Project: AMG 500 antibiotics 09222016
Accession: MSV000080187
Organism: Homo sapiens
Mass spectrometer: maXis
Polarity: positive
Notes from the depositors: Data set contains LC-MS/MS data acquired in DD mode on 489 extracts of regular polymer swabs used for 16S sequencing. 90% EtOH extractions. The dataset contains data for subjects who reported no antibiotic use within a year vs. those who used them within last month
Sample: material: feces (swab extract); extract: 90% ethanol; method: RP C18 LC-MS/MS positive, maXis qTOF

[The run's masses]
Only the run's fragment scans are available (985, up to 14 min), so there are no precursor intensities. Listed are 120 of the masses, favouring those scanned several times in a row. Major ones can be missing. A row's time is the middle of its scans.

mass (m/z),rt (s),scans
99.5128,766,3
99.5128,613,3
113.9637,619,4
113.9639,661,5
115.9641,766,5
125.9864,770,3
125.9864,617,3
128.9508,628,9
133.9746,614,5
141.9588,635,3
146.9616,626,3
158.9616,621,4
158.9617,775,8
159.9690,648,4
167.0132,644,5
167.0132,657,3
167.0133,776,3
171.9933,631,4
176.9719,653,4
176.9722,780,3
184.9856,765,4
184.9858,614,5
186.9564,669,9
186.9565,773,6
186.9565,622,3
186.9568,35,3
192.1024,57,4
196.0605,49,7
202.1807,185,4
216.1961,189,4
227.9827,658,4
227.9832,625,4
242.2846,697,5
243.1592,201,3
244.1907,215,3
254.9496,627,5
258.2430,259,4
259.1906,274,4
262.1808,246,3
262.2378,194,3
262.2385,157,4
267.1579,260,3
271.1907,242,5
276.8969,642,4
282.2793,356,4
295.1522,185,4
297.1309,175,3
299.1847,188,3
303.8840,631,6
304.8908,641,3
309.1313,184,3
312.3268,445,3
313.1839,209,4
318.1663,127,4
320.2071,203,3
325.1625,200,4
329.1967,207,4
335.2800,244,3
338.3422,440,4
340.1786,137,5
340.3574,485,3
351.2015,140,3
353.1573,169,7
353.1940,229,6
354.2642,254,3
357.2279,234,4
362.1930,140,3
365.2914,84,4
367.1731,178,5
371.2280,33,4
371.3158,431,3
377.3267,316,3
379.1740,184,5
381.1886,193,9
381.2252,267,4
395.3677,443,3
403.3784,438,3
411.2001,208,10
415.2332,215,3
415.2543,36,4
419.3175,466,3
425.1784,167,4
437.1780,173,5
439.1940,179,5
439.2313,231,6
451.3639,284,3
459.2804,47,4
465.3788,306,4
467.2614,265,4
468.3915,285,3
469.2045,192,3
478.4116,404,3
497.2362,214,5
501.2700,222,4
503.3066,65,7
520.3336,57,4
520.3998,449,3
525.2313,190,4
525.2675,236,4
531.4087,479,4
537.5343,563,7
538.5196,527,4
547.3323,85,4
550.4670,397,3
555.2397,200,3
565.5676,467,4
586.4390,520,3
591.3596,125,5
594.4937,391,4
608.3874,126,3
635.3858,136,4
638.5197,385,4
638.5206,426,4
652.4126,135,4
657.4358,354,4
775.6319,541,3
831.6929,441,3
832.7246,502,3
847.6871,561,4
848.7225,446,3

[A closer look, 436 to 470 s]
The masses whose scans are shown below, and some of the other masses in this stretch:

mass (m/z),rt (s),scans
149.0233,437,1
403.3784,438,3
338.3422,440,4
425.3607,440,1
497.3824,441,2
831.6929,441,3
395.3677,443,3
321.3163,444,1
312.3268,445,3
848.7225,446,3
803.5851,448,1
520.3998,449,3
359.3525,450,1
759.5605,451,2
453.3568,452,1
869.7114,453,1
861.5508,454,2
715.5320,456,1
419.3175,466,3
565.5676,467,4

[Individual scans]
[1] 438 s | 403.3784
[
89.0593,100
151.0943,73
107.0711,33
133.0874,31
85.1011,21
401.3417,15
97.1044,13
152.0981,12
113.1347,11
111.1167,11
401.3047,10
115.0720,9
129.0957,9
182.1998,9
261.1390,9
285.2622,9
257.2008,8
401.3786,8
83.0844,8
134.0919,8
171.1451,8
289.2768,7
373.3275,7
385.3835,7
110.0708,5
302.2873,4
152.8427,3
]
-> C24H51O4+; most likely C24H50O4 as [M+H]+. No structure assigned. A better scan would help confirm this.
Peak formulas, by exact mass:
83.0844 C6H11+
85.1011 C6H13+
107.0711 C4H11O3+
111.1167 C8H15+
Possible structures for C24H50O4 [M+H]+ (probability):
2-[2-(2-octadecoxyethoxy)ethoxy]ethanol, CCCCCCCCCCCCCCCCCCOCCOCCOCCO (34%)
other (66%)

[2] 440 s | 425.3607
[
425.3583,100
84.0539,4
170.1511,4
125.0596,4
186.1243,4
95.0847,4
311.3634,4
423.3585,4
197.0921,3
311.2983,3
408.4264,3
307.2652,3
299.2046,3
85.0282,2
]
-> Appears at about the same time as scan 1, and the two masses fit one molecule, C24H50O4, as [M+H]+ there and [M+Na]+ here. So this ion is probably C24H50NaO4+.

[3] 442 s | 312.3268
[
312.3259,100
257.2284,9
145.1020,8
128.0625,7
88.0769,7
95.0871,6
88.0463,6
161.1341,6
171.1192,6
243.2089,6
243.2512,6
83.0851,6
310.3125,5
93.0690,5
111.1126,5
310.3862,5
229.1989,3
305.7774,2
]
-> Best ion formula, uncertain: C20H42NO+. A better scan would help confirm this.

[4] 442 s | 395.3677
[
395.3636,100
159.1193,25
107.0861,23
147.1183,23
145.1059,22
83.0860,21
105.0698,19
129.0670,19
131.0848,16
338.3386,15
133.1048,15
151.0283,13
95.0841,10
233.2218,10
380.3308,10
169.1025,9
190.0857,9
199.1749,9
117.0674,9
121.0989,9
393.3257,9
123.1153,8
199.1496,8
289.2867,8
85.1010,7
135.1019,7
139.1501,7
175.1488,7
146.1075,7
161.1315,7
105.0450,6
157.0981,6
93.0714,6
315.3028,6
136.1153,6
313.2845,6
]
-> By mass alone: 135.1019 C6H15O3+, 131.0848 C10H11+, 107.0861 C8H11+, 105.0698 C8H9+, 85.1010 C6H13+, 83.0860 C6H11+. Formula: undetermined. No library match.

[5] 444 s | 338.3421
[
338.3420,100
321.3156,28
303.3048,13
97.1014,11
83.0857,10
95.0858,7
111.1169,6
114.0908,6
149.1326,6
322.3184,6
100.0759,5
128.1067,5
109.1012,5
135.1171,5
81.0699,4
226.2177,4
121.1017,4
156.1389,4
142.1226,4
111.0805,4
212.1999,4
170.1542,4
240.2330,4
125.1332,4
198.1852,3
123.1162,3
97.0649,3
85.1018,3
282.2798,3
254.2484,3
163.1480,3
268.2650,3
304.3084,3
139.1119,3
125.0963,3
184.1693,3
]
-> Lipid FA 22:1 amide (C22H43NO, [M+H]+), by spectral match. Class: fatty acid amide.
Peak formulas, by exact mass:
81.0699 C6H9+
83.0857 C6H11+
85.1018 C6H13+
95.0858 C7H11+
97.0649 C6H9O+
97.1014 C7H13+
100.0759 C5H10NO+
109.1012 C8H13+
111.0805 C7H11O+
111.1169 C8H15+
114.0908 C6H12NO+
121.1017 C9H13+
123.1162 C9H15+
125.0963 C8H13O+
125.1332 C9H17+
128.1067 C7H14NO+
135.1171 C10H15+
139.1119 C9H15O+
142.1226 C8H16NO+
149.1326 C11H17+
156.1389 C9H18NO+
163.1480 C12H19+
170.1542 C10H20NO+
184.1693 C11H22NO+
198.1852 C12H24NO+
212.1999 C13H26NO+
226.2177 C14H28NO+
240.2330 C15H30NO+ (C7H14 lost)
254.2484 C16H32NO+ (C6H12 lost)
268.2650 C17H34NO+ (C5H10 lost)
282.2798 C18H36NO+ (C4H8 lost)
303.3048 C22H39+ (H2O + NH3 lost)
321.3156 C22H41O+ (NH3 lost)
338.3420 precursor

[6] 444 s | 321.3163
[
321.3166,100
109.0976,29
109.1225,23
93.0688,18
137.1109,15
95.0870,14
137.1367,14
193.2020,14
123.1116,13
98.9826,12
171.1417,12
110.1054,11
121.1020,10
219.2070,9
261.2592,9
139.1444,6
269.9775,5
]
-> Elutes with scan 5, and together they fit one molecule, C22H43NO, as [M+H]+ there and [M+H-NH3]+ here. That would make the ion C22H41O+.

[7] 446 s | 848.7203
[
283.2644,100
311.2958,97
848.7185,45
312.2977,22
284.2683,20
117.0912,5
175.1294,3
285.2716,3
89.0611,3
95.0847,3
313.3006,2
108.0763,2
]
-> Tentatively CCCCCCCCCCCCCCCCCC(=O)OCCOCCOCCOCCOCCOCCOCCOC(=O)CCCCCCCCCCCCCCC or a related isomer (C48H94O10, [M+NH4]+). Likely class: Glycerolipids.
Peak formulas, by exact mass:
117.0912 C6H13O2+
283.2644 C18H35O2+
311.2958 C20H39O2+
848.7185 precursor
Possible structures for C48H94O10 [M+NH4]+ (probability):
CCCCCCCCCCCCCCCCCC(=O)OCCOCCOCCOCCOCCOCCOCCOC(=O)CCCCCCCCCCCCCCC (45%)
other (55%)

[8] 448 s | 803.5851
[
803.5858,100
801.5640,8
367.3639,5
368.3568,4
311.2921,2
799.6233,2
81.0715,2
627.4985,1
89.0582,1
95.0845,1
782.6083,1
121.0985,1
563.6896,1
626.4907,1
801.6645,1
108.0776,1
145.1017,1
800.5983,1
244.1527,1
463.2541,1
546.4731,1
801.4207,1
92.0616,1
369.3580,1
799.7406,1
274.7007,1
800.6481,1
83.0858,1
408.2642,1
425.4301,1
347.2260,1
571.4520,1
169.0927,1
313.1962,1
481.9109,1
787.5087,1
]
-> By mass alone: 145.1017 C11H13+, 83.0858 C6H11+. Formula: undetermined. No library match.

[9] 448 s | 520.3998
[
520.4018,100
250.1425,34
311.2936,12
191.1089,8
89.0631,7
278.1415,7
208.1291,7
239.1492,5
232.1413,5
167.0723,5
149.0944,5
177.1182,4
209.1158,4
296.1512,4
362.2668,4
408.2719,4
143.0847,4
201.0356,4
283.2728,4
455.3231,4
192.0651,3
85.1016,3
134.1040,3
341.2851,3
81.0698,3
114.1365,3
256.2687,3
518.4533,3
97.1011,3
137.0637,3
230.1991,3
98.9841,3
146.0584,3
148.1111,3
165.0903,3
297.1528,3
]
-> Best ion formula, uncertain: C31H54NO5+. A better scan would help confirm this.
Peak formulas, by exact mass:
81.0698 C6H9+
85.1016 C6H13+
97.1011 C7H13+
143.0847 C11H11+
148.1111 C10H14N+
165.0903 C10H13O2+
167.0723 C12H9N+•
192.0651 C10H10NO3+
209.1158 C12H17O3+
250.1425 C14H20NO3+
311.2936 C20H39O2+
341.2851 C24H37O+
362.2668 C22H36NO3+
408.2719 C23H38NO5+
520.4018 precursor

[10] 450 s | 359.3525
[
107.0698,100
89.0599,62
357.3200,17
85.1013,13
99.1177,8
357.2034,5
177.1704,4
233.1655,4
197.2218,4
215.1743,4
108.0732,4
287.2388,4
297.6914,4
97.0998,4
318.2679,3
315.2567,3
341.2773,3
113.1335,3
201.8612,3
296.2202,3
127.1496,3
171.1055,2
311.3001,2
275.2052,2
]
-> C22H47O3+; most likely C22H46O3 as [M+H]+. No structure assigned. A better scan would help confirm this.
Peak formulas, by exact mass:
85.1013 C6H13+
99.1177 C7H15+
107.0698 C4H11O3+
Possible structures for C22H46O3 [M+H]+ (probability):
2-(2-octadecoxyethoxy)ethanol, CCCCCCCCCCCCCCCCCCOCCOCCO (46%)
2-[2-(16-methylheptadecoxy)ethoxy]ethanol, CC(C)CCCCCCCCCCCCCCCOCCOCCO (3%)
2-methoxy-3-octadecoxypropan-1-ol, CCCCCCCCCCCCCCCCCCOCC(CO)OC (3%)
other (48%)

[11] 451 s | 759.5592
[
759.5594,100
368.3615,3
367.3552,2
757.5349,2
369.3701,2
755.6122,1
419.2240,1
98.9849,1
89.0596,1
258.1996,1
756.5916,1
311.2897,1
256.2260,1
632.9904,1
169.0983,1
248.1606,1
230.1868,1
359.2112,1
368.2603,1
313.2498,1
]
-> Best ion formula, uncertain: C40H80NaO11+. Another ion of the same compound would help confirm this.

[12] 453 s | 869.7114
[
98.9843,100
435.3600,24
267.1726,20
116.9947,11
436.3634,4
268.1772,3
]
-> C48H103O8P2+; most likely C24H51O4P as [2M+H]+. No structure assigned. Another ion of the same compound would help confirm this.
Peak formulas, by exact mass:
98.9843 H4O4P+

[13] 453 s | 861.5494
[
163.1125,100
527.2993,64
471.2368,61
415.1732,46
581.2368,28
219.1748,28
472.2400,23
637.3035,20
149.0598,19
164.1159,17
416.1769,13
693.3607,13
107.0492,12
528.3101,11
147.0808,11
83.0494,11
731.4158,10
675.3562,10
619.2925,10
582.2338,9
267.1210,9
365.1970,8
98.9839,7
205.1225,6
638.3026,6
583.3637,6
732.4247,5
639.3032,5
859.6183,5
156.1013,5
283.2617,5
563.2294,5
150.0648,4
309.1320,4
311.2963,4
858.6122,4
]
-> By mass alone: 163.1125 C11H15O+, 83.0494 C5H7O+. Formula: undetermined. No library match.

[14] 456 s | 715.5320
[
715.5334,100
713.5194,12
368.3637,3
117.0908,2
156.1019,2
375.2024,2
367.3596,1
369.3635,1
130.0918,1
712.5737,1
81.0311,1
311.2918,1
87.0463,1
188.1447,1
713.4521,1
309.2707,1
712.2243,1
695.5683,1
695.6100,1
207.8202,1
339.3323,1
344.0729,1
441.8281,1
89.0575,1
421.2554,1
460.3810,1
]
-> Best ion formula, uncertain: C38H76NaO10+. Another ion of the same compound would help confirm this.

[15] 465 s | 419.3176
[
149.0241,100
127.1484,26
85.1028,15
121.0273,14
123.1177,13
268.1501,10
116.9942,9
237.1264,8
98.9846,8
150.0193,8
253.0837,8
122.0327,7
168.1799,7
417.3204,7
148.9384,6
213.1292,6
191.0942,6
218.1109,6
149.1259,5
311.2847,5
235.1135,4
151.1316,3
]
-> Best ion formula, uncertain: C26H43O4+. Likely class: Benzene and substituted derivatives.
Peak formulas, by exact mass:
121.0273 C7H5O2+
123.1177 C9H15+
127.1484 C9H19+
149.0241 C8H5O3+
Possible structures for C26H42O4 [M+H]+ (probability):
Diisononyl phthalate, CC(C)CCCCCCOC(=O)c1ccccc1C(=O)OCCCCCCC(C)C (22%)
other (78%)

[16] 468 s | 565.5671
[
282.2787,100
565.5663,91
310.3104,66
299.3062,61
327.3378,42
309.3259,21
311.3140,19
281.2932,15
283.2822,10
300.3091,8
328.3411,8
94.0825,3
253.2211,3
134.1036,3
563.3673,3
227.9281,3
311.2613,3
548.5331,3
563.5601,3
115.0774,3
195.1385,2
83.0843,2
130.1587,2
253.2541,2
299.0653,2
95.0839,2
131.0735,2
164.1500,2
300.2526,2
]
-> Likely N-[2-(hexadecanoylamino)ethyl]octadecanamide, CCCCCCCCCCCCCCCCCC(=O)NCCNC(=O)CCCCCCCCCCCCCCC or a close isomer (C36H72N2O2, [M+H]+).
Peak formulas, by exact mass:
281.2932 C18H37N2+
282.2787 C18H36NO+
299.3062 C18H39N2O+
309.3259 C20H41N2+
310.3104 C20H40NO+
327.3378 C20H43N2O+
565.5663 precursor

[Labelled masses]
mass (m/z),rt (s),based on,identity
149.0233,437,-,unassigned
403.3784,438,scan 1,probably C24H50O4 [M+H]+
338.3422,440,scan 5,"putatively FA 22:1 amide, C22H43NO [M+H]+, usually a lab contaminant"
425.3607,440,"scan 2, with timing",probably [M+Na]+ of the molecule that gives 403.3784 (C24H50O4)
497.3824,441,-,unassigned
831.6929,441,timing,"probably [M+H]+ of the molecule that gives 848.7225 (C48H94O10), usually a lab contaminant"
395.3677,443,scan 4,unassigned
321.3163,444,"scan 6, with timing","probably [M+H-NH3]+ of the molecule that gives 338.3422 (putatively FA 22:1 amide), usually a lab contaminant"
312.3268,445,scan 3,tentatively C20H42NO+
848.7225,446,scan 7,"tentatively CCCCCCCCCCCCCCCCCC(=O)OCCOCCOCCOCCOCCOCCOCCOC(=O)CCCCCCCCCCCCCCC or an isomer, C48H94O10 [M+NH4]+, usually a lab contaminant"
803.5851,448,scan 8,unassigned
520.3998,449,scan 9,tentatively C31H54NO5+
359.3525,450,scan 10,probably C22H46O3 [M+H]+
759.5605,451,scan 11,tentatively C40H80NaO11+
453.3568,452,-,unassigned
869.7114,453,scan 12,probably C24H51O4P [2M+H]+
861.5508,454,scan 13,unassigned
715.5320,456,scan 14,tentatively C38H76NaO10+
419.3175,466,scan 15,tentatively C26H43O4+
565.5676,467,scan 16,"likely N-[2-(hexadecanoylamino)ethyl]octadecanamide or an isomer, C36H72N2O2 [M+H]+, usually a lab contaminant"

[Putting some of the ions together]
- At 438 s, 2 masses probably come from one molecule, C24H50O4: 403.3784 [M+H]+ and 425.3607 [M+Na]+.
- At 440 s, 2 masses probably come from one molecule, putatively FA 22:1 amide (C22H43NO), usually a lab contaminant: 338.3422 [M+H]+ and 321.3163 [M+H-NH3]+.
- At 446 s, 2 masses probably come from one molecule, tentatively CCCCCCCCCCCCCCCCCC(=O)OCCOCCOCCOCCOCCOCCOCCOC(=O)CCCCCCCCCCCCCCC or an isomer (C48H94O10), usually a lab contaminant: 848.7225 [M+NH4]+ and 831.6929 [M+H]+.